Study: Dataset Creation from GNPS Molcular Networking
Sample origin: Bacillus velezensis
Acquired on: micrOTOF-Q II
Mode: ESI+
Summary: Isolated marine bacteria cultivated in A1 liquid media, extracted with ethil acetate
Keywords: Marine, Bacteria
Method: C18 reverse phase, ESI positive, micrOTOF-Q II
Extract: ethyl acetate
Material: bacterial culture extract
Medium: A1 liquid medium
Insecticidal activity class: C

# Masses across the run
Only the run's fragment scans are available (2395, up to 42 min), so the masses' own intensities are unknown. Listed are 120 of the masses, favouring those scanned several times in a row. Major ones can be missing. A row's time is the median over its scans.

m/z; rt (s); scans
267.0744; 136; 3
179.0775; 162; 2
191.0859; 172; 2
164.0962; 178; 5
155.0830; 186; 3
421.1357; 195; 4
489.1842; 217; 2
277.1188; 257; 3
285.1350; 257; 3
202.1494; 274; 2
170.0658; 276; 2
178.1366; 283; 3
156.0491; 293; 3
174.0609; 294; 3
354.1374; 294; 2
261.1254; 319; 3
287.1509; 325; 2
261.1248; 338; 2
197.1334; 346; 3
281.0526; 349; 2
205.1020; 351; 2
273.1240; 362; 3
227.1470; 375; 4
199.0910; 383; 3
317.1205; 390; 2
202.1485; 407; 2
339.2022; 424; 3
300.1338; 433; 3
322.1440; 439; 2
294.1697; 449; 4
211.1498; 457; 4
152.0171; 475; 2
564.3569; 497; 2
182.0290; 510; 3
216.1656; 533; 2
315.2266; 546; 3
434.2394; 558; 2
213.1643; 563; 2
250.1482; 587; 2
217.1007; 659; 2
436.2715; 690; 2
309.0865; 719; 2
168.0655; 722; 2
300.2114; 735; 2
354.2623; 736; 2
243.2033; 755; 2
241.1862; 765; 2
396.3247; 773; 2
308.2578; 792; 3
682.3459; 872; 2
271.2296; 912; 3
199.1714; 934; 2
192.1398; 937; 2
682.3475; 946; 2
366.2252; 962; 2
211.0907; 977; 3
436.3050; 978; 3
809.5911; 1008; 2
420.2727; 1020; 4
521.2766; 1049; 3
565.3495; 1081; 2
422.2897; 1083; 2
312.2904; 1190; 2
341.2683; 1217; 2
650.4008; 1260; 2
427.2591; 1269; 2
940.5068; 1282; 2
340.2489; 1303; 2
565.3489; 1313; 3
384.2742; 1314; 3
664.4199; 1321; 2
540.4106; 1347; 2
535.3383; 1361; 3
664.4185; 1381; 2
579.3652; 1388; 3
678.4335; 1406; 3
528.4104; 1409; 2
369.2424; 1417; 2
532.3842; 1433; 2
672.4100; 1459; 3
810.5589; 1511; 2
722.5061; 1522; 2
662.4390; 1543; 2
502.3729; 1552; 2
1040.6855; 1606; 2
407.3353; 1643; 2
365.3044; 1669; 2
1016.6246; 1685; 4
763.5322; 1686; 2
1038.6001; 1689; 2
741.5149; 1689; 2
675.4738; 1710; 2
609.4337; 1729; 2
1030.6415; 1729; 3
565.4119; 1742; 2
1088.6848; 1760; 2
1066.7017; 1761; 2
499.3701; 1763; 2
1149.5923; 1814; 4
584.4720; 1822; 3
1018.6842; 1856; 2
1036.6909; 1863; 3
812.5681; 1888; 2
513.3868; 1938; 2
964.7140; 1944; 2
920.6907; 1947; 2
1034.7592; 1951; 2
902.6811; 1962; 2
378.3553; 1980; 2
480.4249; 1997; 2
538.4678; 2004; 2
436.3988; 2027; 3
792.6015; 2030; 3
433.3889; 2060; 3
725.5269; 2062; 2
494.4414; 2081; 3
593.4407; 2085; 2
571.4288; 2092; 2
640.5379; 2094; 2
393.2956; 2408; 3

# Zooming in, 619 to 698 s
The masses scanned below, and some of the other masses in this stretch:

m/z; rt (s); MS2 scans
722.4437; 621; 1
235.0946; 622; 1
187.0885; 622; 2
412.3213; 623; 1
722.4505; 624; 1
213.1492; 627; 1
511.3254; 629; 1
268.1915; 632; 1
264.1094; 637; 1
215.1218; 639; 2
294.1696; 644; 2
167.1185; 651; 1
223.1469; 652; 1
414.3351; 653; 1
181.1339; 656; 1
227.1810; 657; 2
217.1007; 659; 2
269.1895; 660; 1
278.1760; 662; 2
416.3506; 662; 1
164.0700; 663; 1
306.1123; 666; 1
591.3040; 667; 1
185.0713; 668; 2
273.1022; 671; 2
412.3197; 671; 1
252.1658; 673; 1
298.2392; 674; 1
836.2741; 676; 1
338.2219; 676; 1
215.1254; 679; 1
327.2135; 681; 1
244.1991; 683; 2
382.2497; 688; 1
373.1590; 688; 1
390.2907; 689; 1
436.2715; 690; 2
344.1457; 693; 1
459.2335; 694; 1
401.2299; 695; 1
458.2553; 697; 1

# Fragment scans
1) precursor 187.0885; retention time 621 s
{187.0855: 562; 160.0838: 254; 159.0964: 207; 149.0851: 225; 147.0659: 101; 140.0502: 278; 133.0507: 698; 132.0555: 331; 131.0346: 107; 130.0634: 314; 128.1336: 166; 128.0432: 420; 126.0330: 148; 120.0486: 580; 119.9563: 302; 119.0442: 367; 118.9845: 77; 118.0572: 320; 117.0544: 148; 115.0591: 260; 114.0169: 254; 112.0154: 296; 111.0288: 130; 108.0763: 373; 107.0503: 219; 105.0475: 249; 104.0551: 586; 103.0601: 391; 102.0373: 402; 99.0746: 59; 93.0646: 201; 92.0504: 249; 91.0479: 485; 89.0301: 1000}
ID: Tentative composition C11H11N2O+. This scan alone may not settle the call. Much of the strong signal is not assigned to this ion.

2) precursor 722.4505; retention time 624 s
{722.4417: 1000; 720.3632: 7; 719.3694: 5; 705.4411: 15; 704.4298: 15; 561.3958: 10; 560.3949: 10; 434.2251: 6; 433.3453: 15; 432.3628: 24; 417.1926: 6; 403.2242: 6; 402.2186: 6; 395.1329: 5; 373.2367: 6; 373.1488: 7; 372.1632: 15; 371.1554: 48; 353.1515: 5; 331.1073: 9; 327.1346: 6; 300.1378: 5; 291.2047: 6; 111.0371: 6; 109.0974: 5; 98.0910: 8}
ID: Tentative composition C39H64NO11+. This scan alone may not settle the call.
Chance of each structure for C39H63NO11 [M+H]+: beta2-Solanine, CC1CCC2C(C)C3C(CC4C5CC=C6CC(OC7OC(CO)C(O)C(OC8OC(CO)C(O)C(O)C8O)C7O)CCC6(C)C5CCC43C)N2C1, p=0.29 | CC1CCC2(NC1)OC1CC3C4CC=C5CC(C6(OC7OC(CO)C(O)C(O)C7O)OC(C)C(O)C(O)C6O)CCC5(C)C4CCC3(C)C1C2C, p=0.04 | something else, p=0.67
Assigned peaks: 300.1378 = C21H18NO+ | 327.1346 = C23H19O2+ | 331.1073 = C25H15O+ | 353.1515 = C25H21O2+ | 371.1554 = C14H27O11+ | 372.1632 = C17H26NO8+ | 373.1488 = C17H25O9+ | 373.2367 = C23H33O4+ | 395.1329 = C19H23O9+ | 417.1926 = C23H29O7+ | 560.3949 = C33H54NO6+ loss of C6H10O5 | 704.4298 = C39H62NO10+ loss of H2O | 722.4417 = C39H64NO11+ (precursor)

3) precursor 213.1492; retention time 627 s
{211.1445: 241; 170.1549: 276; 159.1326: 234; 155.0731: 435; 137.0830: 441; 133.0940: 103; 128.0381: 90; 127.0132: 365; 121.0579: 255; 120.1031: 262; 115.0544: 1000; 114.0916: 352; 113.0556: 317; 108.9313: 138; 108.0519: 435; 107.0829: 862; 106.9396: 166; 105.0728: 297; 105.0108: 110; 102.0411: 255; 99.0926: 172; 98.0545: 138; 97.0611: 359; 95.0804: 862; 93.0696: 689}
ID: Tentative composition C12H21O3+. Much of the strong signal is not assigned to this ion.

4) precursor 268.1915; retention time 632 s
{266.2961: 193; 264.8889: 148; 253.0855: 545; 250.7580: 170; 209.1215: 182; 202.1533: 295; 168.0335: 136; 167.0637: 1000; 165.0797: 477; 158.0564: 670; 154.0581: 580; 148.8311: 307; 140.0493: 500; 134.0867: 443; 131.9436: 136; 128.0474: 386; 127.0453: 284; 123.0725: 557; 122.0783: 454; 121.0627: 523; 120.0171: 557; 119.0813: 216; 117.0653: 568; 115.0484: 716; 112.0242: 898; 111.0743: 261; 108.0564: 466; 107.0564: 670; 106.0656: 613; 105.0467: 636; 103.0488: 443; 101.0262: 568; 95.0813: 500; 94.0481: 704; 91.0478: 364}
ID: Tentative composition C15H26NO3+.

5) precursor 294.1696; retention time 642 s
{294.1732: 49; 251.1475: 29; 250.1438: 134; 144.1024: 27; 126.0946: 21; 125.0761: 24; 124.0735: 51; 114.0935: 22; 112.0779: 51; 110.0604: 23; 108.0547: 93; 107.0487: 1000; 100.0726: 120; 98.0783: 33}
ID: Tentative formulas, best first: C16H24NO4+ 0.61. Under C16H24NO4+: assigned product ions: 250.1438 C14H20NO3+, 124.0735 C7H10NO+, 107.0487 C7H7O+.

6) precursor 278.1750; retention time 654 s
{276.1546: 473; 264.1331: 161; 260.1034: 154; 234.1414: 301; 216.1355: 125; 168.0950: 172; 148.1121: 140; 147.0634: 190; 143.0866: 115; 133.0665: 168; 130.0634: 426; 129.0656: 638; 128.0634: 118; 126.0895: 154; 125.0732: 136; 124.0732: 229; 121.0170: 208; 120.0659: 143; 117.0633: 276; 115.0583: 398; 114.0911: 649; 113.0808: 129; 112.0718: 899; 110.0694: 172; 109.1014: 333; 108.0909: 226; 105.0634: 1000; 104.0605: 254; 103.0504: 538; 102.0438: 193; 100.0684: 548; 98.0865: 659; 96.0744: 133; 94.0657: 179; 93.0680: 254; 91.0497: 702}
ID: Tentative composition C16H24NO3+. Much of the strong signal is not assigned to this ion.

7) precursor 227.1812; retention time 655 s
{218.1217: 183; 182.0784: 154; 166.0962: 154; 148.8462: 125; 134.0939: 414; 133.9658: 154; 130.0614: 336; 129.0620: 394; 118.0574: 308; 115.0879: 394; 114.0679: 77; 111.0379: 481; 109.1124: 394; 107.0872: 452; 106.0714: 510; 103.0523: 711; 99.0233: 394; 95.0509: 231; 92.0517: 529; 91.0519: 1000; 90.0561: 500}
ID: No confident match or formula.

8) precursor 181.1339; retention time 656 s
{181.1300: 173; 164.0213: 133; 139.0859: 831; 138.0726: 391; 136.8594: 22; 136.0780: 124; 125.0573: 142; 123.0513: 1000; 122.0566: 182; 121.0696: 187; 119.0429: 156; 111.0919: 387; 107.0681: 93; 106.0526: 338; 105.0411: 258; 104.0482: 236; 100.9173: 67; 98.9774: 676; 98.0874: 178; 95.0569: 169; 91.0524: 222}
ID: Neutral losses: C3H6 to 139.0859. Fragments with one fitting formula: 111.0919 C6H11N2+.

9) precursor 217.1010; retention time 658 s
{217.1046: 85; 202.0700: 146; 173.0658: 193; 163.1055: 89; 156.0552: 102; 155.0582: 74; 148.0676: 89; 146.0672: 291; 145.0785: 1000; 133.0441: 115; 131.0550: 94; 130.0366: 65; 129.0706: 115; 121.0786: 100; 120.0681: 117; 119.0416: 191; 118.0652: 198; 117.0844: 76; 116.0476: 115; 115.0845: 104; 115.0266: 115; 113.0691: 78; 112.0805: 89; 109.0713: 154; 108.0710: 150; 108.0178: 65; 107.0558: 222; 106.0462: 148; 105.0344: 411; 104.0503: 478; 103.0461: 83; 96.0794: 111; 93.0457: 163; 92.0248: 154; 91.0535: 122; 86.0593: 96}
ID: Fragments with one fitting formula: 163.1055 C6H15N2O3+, 86.0593 C4H8NO+. Tentative formulas, best first: C9H17N2O2S+ 0.08.

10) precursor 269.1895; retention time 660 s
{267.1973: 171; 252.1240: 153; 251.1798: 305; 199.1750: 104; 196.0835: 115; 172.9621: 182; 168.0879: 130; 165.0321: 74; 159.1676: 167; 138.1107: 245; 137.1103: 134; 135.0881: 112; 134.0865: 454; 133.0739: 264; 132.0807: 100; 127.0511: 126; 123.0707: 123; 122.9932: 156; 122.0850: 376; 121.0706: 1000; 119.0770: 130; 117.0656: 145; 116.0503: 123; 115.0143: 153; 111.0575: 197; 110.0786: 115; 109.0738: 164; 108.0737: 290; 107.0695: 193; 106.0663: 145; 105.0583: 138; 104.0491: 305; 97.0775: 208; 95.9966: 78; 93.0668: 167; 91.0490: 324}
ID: Neutral losses: H2O to 251.1798. Fragments with one fitting formula: 107.0695 C4H11O3+.

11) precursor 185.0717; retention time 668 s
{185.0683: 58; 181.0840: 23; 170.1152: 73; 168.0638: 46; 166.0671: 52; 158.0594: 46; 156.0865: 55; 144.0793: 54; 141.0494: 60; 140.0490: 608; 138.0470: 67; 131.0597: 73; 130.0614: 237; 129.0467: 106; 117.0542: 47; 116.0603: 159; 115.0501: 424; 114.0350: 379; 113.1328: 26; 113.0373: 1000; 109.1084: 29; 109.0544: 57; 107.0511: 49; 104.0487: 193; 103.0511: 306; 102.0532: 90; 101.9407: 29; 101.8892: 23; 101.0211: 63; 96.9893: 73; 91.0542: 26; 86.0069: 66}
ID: Neutral losses: CH3NO to 140.0490.

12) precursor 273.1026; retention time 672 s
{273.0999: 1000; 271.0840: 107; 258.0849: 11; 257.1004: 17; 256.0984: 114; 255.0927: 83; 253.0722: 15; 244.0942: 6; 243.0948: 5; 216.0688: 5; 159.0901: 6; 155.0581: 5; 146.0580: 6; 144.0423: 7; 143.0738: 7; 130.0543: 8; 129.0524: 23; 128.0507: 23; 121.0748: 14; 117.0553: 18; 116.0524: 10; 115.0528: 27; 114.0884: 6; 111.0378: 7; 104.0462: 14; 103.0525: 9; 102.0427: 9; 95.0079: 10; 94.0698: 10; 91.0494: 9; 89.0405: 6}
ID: Neutral losses: H2O to 255.0927. Tentative formulas, best first: C10H17N4O3S+ 0.15.

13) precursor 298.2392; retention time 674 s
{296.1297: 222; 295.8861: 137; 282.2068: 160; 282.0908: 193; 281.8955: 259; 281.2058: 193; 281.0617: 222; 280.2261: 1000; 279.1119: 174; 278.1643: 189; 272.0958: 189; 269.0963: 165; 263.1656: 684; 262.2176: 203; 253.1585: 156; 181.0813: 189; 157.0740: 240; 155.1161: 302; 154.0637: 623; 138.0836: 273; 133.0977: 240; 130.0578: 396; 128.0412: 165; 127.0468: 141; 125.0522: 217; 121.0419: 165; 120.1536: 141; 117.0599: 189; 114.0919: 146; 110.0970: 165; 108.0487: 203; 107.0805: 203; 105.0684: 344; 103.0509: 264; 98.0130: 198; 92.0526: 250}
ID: Tentative composition C17H32NO3+.

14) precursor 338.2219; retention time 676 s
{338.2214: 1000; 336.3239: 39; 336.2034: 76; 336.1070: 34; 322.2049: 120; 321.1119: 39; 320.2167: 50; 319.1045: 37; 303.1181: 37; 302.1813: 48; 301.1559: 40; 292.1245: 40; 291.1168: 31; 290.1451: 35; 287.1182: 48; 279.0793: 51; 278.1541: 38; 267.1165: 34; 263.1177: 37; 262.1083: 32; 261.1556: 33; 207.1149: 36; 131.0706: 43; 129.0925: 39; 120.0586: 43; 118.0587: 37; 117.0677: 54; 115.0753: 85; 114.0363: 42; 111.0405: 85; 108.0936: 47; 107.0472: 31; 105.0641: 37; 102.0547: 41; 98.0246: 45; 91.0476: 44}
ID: Fragments with one fitting formula: 105.0641 C3H9N2O2+, 102.0547 C4H8NO2+, 98.0246 C4H4NO2+.

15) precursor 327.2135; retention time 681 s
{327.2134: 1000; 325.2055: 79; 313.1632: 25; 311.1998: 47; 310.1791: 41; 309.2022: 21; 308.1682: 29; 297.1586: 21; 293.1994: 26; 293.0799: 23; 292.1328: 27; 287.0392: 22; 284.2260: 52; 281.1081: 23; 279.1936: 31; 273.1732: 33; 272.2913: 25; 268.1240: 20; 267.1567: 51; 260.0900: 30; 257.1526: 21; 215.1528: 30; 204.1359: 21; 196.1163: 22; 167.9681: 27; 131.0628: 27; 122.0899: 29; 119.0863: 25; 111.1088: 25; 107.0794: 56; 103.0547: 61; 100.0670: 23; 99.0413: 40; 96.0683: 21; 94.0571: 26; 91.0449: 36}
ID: Neutral losses: H2O to 309.2022. Fragments with one fitting formula: 107.0794 C3H11N2O2+.

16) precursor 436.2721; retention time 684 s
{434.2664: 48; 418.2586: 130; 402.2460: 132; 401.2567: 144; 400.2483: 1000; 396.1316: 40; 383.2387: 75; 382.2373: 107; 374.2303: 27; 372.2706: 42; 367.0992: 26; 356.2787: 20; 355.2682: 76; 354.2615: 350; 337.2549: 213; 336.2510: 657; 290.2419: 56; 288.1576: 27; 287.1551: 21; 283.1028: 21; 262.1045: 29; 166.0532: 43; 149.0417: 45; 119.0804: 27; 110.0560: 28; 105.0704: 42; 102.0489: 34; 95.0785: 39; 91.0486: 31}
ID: Neutral losses: H2O to 418.2586, 2 H2O to 400.2483, 3 H2O to 382.2373. Tentative formulas, best first: C21H42NO6S+ 0.72. Top candidate: [M+H]+ of C21H41NO6S. Under C21H42NO6S+: fragments: 418.2586 C21H40NO5S+, 400.2483 C21H38NO4S+, 382.2373 C21H36NO3S+, 372.2706 C20H38NO5+, 354.2615 C20H36NO4+, 336.2510 C20H34NO3+, 166.0532 C5H12NO3S+, 149.0417 C9H9S+, 105.0704 C8H9+.

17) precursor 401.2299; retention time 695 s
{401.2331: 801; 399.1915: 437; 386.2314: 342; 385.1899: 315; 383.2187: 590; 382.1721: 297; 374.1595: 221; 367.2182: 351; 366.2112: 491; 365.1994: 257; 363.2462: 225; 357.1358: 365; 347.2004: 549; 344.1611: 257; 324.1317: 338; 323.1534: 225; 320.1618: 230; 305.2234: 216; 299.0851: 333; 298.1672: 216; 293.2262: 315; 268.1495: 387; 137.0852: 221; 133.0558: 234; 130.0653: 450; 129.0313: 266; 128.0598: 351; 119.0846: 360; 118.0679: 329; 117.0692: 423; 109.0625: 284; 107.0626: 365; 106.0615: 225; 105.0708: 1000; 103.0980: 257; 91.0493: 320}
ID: Neutral losses: H2O to 383.2187. Fragments with one fitting formula: 103.0980 C3H11N4+.

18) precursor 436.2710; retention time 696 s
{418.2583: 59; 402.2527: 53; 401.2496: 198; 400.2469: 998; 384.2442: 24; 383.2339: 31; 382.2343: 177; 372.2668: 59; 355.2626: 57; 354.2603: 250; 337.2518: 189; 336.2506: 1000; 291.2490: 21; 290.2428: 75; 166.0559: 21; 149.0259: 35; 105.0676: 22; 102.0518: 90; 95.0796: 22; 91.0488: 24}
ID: Neutral losses: 2 H2O to 400.2469, 3 H2O to 382.2343.

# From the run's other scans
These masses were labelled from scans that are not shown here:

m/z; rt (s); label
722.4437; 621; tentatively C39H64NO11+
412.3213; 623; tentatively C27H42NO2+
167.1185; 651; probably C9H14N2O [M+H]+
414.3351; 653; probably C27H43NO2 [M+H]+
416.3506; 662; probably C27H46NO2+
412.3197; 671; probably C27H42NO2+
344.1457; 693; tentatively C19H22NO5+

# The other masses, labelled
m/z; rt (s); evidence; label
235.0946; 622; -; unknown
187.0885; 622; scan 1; tentatively C11H11N2O+ (the spectrum may be mixed)
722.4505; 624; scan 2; tentatively C39H64NO11+
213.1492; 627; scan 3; tentatively C12H21O3+ (the spectrum may be mixed)
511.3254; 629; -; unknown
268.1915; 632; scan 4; tentatively C15H26NO3+
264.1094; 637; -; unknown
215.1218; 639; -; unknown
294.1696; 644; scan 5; unknown
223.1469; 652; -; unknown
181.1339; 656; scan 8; unknown
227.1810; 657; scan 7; unknown
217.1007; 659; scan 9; unknown
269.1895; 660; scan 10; unknown
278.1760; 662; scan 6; tentatively C16H24NO3+ (the spectrum may be mixed)
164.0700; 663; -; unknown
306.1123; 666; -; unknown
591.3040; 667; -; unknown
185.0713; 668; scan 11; unknown
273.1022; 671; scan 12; unknown
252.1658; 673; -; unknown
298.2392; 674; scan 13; tentatively C17H32NO3+
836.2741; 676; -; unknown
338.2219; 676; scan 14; unknown
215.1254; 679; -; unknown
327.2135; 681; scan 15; unknown
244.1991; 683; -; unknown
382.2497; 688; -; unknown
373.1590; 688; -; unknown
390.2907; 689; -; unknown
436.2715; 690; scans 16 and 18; unknown
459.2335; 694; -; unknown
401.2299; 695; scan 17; unknown
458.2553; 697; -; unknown